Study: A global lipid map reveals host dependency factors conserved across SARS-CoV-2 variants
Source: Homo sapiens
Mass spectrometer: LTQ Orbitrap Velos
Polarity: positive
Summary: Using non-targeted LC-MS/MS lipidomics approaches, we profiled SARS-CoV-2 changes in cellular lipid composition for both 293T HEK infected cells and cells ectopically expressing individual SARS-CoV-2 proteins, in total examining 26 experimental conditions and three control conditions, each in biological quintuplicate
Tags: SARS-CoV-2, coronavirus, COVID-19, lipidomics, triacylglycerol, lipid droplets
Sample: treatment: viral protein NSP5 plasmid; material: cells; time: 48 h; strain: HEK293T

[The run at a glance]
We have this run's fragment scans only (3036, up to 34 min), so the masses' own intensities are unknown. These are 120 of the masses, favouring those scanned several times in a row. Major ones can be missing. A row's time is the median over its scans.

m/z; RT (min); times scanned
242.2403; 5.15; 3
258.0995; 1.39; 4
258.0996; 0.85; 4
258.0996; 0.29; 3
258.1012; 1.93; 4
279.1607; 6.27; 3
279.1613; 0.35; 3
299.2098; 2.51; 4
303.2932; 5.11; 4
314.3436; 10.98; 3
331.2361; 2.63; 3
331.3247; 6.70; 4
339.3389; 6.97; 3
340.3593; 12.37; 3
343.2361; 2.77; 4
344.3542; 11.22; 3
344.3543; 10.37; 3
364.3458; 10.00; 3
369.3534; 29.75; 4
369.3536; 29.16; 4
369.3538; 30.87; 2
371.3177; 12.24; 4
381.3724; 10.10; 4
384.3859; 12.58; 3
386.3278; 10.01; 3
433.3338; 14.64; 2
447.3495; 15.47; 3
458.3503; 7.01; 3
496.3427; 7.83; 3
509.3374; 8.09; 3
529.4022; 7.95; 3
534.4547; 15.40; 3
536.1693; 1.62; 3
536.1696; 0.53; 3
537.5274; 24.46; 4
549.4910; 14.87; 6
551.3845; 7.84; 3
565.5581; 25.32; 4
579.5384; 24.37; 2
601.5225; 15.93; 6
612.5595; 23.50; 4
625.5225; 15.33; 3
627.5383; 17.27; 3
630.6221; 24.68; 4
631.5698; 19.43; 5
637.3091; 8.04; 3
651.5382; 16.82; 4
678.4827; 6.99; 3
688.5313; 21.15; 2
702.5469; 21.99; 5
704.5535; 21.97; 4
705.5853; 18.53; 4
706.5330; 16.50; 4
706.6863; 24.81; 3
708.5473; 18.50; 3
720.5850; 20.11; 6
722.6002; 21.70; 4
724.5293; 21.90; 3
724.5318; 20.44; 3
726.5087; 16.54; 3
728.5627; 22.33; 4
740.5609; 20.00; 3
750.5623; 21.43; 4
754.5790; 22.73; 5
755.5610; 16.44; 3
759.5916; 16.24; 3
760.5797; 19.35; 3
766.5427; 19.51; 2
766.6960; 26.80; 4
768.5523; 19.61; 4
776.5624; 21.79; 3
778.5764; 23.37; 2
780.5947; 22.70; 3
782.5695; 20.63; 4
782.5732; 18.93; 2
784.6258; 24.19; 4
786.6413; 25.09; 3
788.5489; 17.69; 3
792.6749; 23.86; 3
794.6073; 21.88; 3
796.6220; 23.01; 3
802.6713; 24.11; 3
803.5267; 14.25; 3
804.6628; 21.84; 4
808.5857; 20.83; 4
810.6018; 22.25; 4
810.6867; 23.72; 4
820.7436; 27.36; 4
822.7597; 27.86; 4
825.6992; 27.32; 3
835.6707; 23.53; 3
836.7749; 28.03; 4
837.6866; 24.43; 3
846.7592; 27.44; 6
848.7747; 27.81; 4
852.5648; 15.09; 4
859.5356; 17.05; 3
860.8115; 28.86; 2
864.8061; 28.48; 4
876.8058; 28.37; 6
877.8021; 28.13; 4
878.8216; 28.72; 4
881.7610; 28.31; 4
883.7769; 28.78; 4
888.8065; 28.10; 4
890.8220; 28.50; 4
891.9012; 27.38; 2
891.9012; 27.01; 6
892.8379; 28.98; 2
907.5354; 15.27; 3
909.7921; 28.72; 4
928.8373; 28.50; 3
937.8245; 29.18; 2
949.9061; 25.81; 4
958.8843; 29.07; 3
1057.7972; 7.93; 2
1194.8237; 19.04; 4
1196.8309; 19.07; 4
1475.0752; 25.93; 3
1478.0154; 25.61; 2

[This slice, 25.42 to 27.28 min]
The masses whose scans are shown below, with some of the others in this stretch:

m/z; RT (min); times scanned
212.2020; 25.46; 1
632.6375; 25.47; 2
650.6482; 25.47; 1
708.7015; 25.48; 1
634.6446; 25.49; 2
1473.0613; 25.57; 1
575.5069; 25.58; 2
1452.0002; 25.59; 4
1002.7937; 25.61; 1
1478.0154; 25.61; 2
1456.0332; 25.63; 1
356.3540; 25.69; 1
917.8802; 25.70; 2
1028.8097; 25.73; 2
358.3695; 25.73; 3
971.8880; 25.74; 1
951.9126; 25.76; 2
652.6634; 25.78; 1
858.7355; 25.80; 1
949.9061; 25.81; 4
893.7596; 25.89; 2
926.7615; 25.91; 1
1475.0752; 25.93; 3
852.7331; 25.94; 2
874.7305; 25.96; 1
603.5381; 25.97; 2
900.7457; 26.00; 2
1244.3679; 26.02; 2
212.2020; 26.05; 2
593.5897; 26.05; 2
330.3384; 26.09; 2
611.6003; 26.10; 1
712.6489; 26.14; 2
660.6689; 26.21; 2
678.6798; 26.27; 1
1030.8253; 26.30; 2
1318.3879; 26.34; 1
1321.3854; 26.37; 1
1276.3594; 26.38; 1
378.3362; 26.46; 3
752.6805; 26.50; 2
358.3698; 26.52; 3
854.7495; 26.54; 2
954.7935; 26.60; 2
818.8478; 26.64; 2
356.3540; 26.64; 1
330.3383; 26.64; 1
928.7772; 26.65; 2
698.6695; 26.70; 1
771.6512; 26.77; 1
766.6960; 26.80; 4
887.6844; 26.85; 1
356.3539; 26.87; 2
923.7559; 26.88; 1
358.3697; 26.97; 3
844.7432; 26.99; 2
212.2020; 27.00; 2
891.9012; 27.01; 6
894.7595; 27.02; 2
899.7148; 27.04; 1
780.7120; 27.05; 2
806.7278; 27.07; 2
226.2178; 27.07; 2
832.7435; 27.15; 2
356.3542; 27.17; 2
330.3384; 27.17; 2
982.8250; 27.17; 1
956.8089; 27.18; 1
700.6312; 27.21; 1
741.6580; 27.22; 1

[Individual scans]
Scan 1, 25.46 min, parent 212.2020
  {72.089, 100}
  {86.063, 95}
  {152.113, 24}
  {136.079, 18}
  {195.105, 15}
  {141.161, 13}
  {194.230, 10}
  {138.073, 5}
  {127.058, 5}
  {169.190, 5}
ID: Tentative composition C13H26NO+. Some main peaks are unassigned, so the spectrum may be mixed.

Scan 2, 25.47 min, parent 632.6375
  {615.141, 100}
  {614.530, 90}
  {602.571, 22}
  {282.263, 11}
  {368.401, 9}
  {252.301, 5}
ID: Composition C42H82NO2+; not identified further. A better scan would help confirm this. Some main peaks are unassigned, so the spectrum may be mixed.

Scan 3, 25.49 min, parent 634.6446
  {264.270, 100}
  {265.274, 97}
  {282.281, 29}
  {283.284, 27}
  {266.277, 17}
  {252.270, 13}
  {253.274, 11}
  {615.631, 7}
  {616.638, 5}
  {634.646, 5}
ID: Likely inorganic or metal-containing ion. A better scan would help confirm this.

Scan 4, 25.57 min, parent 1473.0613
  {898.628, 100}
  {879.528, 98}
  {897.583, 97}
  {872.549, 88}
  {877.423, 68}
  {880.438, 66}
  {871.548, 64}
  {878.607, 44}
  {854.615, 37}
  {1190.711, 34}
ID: Tentative composition C81H152NO17P2+. Some main peaks are unassigned, so the spectrum may be mixed.

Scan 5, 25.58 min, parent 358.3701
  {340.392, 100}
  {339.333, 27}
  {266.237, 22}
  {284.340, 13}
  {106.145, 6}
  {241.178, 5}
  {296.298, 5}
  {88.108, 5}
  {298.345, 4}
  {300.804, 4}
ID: Tentative composition C22H48NO2+.

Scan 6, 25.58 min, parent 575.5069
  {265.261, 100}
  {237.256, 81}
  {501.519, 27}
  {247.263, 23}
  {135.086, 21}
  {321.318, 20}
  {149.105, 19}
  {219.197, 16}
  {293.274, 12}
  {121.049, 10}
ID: Tentative composition C37H67O4+. A better scan would help confirm this. Some main peaks are unassigned, so the spectrum may be mixed.

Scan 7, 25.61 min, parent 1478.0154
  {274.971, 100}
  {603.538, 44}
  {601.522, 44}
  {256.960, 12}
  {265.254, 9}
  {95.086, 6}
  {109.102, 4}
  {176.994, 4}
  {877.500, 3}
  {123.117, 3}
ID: A weak lead: CL 72:5, C81H148O17P2, [M+Na]+.
Peak assignments: 274.971 = C3H10NaO9P2+; 265.254 = C18H33O+; 256.960 = C3H8NaO8P2+; 95.086 = C7H11+

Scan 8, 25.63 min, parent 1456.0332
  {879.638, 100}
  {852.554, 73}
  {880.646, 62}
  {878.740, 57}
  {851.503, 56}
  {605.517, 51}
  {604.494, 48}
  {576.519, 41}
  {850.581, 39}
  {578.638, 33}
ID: Appears at about the same time as scan 7, and the two masses fit one molecule, C81H148O17P2, as [M+Na]+ there and [M+H]+ here. The ion is then C81H149O17P2+.

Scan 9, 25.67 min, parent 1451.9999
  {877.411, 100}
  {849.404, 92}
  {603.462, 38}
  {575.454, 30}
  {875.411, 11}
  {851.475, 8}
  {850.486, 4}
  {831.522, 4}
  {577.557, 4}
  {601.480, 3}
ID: Tentative composition C79H146NaO17P2+. A better scan would help confirm this. Some main peaks are unassigned, so the spectrum may be mixed.

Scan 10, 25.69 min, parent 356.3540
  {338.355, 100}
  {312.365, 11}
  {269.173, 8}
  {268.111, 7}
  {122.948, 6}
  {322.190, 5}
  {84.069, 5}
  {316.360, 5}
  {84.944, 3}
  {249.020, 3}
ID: Tentative composition C22H46NO2+. Some main peaks are unassigned, so the spectrum may be mixed.

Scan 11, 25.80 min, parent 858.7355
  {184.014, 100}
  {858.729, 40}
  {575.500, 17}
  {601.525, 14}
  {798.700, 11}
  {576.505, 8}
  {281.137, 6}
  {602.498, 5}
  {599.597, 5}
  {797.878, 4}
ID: Likely the lipid PC O-42:1 (C50H100NO7P, [M+H]+). A better scan would help confirm this.

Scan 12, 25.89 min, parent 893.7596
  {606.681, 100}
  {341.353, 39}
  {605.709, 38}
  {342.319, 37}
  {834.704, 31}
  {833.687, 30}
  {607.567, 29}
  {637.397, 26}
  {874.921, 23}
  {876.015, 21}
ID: Composition C53H101N2O8+; not identified further. This ion alone may not settle the call.

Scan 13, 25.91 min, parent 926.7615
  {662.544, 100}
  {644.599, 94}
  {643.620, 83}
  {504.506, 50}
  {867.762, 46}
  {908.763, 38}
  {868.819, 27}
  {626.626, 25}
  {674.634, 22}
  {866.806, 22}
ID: Tentative composition C54H105NO8P+. This ion alone may not settle the call.

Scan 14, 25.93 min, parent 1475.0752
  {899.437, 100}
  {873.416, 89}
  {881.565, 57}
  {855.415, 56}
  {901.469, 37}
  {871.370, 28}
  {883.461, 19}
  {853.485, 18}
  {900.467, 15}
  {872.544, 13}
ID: Tentative composition C81H154NO17P2+. A better scan would help confirm this. Some main peaks are unassigned, so the spectrum may be mixed.

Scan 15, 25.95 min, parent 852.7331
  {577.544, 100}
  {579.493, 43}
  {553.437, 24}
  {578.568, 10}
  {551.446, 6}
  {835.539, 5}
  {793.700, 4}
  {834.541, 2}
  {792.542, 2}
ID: Composition C51H98NO8+; not identified further. A better scan would help confirm this.

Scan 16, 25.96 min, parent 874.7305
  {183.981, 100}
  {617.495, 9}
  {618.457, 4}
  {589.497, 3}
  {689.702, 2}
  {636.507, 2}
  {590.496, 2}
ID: Likely formula C50H100NO8P ([M+H]+, ion C50H101NO8P+). Likely class: Glycerophospholipids. A better scan would help confirm this.
Peak assignments: 617.495 = C35H70O6P+

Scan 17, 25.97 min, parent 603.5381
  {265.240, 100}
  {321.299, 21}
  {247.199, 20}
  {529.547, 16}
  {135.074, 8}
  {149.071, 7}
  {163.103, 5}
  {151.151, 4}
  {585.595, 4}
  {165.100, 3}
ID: Tentative composition C39H71O4+. Some main peaks are unassigned, so the spectrum may be mixed.

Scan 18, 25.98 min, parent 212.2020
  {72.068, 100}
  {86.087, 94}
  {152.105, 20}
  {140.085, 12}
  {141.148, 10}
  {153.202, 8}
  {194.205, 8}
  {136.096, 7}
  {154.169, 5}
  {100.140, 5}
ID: Tentative composition C13H26NO+. Some main peaks are unassigned, so the spectrum may be mixed.

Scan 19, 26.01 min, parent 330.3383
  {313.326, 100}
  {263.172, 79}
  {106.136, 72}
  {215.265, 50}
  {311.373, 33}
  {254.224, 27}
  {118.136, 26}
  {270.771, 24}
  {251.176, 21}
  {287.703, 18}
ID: Tentative composition C20H44NO2+. Some main peaks are unassigned, so the spectrum may be mixed.

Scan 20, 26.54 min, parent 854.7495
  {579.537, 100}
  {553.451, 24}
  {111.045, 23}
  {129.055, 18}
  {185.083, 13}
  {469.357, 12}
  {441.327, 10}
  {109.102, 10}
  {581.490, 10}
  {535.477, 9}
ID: Tentative composition C51H100NO8+.
Peak assignments: 579.537 = C37H71O4+; 553.451 = C33H61O6+; 469.357 = C30H47NO3+•; 185.083 = C9H13O4+; 129.055 = C6H9O3+; 111.045 = C6H7O2+; 109.102 = C8H13+

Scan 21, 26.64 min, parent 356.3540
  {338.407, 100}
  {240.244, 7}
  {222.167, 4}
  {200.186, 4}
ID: Composition C22H46NO2+; not identified further. Some main peaks are unassigned, so the spectrum may be mixed.

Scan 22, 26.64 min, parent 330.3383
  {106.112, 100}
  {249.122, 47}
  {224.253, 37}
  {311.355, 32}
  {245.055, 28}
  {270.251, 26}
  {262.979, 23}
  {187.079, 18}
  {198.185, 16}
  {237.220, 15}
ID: Tentative composition C20H44NO2+. Some main peaks are unassigned, so the spectrum may be mixed.

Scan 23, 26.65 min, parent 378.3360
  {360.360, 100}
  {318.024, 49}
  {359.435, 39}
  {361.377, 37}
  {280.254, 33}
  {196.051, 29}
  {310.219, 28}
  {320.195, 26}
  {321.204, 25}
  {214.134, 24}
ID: Tentative composition C22H45NNaO2+. This ion alone may not settle the call. Some main peaks are unassigned, so the spectrum may be mixed.

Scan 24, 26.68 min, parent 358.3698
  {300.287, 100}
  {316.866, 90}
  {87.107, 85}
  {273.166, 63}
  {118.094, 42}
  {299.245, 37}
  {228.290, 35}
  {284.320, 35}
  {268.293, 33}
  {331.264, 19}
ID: Tentative composition C22H48NO2+.

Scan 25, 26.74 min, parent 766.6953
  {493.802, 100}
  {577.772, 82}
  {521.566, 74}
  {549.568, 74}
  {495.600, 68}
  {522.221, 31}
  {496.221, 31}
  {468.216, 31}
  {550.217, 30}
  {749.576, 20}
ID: Composition C47H92NO6+; not identified further. A better scan would help confirm this. Some main peaks are unassigned, so the spectrum may be mixed.

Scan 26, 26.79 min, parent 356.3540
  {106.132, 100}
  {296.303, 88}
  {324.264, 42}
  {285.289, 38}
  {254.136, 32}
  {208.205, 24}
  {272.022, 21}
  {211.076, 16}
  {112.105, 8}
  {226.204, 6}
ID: Tentative composition C22H46NO2+. Some main peaks are unassigned, so the spectrum may be mixed.

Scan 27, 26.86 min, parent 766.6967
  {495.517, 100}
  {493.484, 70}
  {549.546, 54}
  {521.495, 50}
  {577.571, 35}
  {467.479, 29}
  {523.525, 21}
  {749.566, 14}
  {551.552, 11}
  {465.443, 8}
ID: Composition C47H92NO6+; not identified further. A better scan would help confirm this.

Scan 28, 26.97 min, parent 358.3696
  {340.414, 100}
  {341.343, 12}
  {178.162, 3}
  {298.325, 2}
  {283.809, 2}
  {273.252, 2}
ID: Composition C22H48NO2+; not identified further. Some main peaks are unassigned, so the spectrum may be mixed.

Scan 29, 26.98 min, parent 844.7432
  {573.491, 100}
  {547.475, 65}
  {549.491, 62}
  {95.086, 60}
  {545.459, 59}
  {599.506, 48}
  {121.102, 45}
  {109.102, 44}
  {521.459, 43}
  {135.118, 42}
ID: Composition C53H98NO6+; not identified further. Likely class: Glycerolipids.
Peak assignments: 599.506 = C39H67O4+; 573.491 = C37H65O4+; 549.491 = C35H65O4+; 547.475 = C35H63O4+; 545.459 = C35H61O4+; 521.459 = C33H61O4+; 135.118 = C10H15+; 121.102 = C9H13+; 109.102 = C8H13+; 95.086 = C7H11+

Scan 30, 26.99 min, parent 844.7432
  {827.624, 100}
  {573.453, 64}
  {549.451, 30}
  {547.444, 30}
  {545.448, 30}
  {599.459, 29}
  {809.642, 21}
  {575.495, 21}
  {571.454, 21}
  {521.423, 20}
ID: Tentative composition C53H98NO6+.

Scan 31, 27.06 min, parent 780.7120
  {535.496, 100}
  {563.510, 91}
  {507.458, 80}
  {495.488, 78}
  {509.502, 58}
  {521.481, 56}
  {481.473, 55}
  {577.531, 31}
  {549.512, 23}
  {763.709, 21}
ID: Tentative composition C48H94NO6+.

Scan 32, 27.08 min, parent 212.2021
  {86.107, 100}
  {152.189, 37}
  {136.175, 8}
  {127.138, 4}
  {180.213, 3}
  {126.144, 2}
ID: Tentative composition C13H26NO+. A better scan would help confirm this. Some main peaks are unassigned, so the spectrum may be mixed.

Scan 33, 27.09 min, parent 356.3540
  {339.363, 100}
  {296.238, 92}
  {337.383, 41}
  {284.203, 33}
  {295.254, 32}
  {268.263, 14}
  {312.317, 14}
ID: Tentative composition C22H46NO2+. Some main peaks are unassigned, so the spectrum may be mixed.

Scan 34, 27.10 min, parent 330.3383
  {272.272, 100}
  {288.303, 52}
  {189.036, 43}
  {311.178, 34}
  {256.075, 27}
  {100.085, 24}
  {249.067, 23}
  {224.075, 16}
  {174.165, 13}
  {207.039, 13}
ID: Composition C20H44NO2+; not identified further. Some main peaks are unassigned, so the spectrum may be mixed.

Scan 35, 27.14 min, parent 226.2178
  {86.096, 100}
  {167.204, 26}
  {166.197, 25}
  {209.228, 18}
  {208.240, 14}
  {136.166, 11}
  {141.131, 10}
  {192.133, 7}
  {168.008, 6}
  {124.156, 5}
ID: Tentative composition C14H28NO+. A better scan would help confirm this.

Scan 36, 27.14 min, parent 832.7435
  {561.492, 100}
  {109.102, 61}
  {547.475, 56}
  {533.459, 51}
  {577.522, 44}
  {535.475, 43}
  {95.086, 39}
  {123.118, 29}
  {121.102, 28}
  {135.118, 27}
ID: triacylglycerol; TG 49:3; C52H94O6; [M+NH4]+.
Peak assignments: 577.522 = C37H69O4+; 561.492 = C36H65O4+; 547.475 = C35H63O4+; 535.475 = C34H63O4+; 533.459 = C34H61O4+; 135.118 = C10H15+; 123.118 = C9H15+; 121.102 = C9H13+; 109.102 = C8H13+; 95.086 = C7H11+

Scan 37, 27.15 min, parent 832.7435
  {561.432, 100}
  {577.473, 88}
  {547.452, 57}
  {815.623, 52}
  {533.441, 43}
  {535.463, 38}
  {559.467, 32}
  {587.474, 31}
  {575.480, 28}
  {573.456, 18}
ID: Tentative composition C52H98NO6+. Some main peaks are unassigned, so the spectrum may be mixed.

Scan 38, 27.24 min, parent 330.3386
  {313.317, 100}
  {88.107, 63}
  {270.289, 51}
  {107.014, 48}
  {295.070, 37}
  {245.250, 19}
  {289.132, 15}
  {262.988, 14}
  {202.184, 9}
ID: Likely formula C20H40O2 ([M+NH4]+, ion C20H44NO2+). Some main peaks are unassigned, so the spectrum may be mixed.

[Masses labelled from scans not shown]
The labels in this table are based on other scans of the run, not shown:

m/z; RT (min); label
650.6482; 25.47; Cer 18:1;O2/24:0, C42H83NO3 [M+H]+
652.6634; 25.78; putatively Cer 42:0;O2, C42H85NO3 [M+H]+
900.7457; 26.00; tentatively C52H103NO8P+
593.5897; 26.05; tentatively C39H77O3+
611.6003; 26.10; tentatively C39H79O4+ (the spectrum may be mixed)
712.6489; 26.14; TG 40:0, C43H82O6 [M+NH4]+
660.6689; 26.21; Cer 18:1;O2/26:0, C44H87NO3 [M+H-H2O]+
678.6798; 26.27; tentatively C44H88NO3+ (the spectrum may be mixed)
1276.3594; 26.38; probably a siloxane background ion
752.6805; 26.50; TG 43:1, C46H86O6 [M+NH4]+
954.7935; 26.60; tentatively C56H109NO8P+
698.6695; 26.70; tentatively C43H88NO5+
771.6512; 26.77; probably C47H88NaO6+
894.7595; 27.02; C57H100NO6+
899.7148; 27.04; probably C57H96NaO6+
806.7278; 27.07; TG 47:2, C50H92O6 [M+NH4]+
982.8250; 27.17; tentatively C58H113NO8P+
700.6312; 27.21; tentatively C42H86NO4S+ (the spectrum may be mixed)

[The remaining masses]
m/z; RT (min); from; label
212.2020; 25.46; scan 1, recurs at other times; tentatively C13H26NO+ (the spectrum may be mixed) (perhaps background, or a peak's tail)
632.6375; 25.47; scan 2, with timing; probably [M+H-H2O]+ of the molecule that gives 650.6482 (Cer 18:1;O2/24:0)
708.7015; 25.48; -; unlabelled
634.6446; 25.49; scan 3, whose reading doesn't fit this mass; unlabelled
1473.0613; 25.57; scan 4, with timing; probably [M+NH4]+ of the molecule that gives 1478.0154 (tentatively CL 72:5)
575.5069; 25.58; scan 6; tentatively C37H67O4+ (the spectrum may be mixed)
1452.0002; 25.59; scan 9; tentatively C79H146NaO17P2+ (the spectrum may be mixed)
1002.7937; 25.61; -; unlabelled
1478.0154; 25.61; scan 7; tentatively CL 72:5, C81H148O17P2 [M+Na]+
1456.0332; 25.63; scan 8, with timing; probably [M+H]+ of the molecule that gives 1478.0154 (tentatively CL 72:5)
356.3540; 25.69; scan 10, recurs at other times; tentatively C22H46NO2+ (the spectrum may be mixed) (perhaps background, or a peak's tail)
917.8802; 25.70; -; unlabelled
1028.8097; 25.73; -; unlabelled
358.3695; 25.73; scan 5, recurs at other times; tentatively C22H48NO2+ (perhaps background, or a peak's tail)
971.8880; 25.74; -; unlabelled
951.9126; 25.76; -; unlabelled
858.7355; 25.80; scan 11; likely PC O-42:1, C50H100NO7P [M+H]+
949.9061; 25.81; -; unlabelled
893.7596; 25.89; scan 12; probably C53H101N2O8+
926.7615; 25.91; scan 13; tentatively C54H105NO8P+
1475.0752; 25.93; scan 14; tentatively C81H154NO17P2+ (the spectrum may be mixed)
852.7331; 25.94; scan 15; probably C51H98NO8+
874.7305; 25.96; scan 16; probably C50H100NO8P [M+H]+
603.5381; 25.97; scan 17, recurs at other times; tentatively C39H71O4+ (the spectrum may be mixed) (perhaps background, or a peak's tail)
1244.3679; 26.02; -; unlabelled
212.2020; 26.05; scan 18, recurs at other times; tentatively C13H26NO+ (the spectrum may be mixed) (perhaps background, or a peak's tail)
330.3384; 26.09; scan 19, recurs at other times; tentatively C20H44NO2+ (the spectrum may be mixed) (perhaps background, or a peak's tail)
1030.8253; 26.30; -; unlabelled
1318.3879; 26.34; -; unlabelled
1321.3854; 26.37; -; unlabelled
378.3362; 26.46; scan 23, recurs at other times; tentatively C22H45NNaO2+ (the spectrum may be mixed) (perhaps background, or a peak's tail)
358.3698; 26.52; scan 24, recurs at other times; tentatively C22H48NO2+ (perhaps background, or a peak's tail)
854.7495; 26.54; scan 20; tentatively C51H100NO8+
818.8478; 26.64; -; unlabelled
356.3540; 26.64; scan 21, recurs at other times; probably C22H46NO2+ (the spectrum may be mixed) (perhaps background, or a peak's tail)
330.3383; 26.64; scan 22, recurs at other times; tentatively C20H44NO2+ (the spectrum may be mixed) (perhaps background, or a peak's tail)
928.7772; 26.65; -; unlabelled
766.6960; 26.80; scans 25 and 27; probably C47H92NO6+ (the spectrum may be mixed)
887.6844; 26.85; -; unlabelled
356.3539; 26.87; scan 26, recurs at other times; tentatively C22H46NO2+ (the spectrum may be mixed) (perhaps background, or a peak's tail)
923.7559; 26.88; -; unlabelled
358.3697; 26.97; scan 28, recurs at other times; probably C22H48NO2+ (the spectrum may be mixed) (perhaps background, or a peak's tail)
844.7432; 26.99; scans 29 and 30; C53H98NO6+
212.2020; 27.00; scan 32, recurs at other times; tentatively C13H26NO+ (the spectrum may be mixed) (perhaps background, or a peak's tail)
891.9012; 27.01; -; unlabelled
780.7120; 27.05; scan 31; tentatively C48H94NO6+
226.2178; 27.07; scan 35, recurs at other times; tentatively C14H28NO+ (perhaps background, or a peak's tail)
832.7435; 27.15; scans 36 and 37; TG 49:3, C52H94O6 [M+NH4]+
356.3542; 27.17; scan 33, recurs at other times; tentatively C22H46NO2+ (the spectrum may be mixed) (perhaps background, or a peak's tail)
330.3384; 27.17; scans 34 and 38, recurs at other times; probably C20H40O2 [M+NH4]+ (the spectrum may be mixed) (perhaps background, or a peak's tail)
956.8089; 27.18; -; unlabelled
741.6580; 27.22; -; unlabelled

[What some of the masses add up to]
- At 25.47 min, 2 masses probably come from one molecule, Cer 18:1;O2/24:0 (C42H83NO3): 650.6482 [M+H]+ and 632.6375 [M+H-H2O]+.
- At 25.61 min, 3 masses probably come from one molecule, tentatively CL 72:5 (C81H148O17P2): 1478.0154 [M+Na]+, 1456.0332 [M+H]+ and 1473.0613 [M+NH4]+.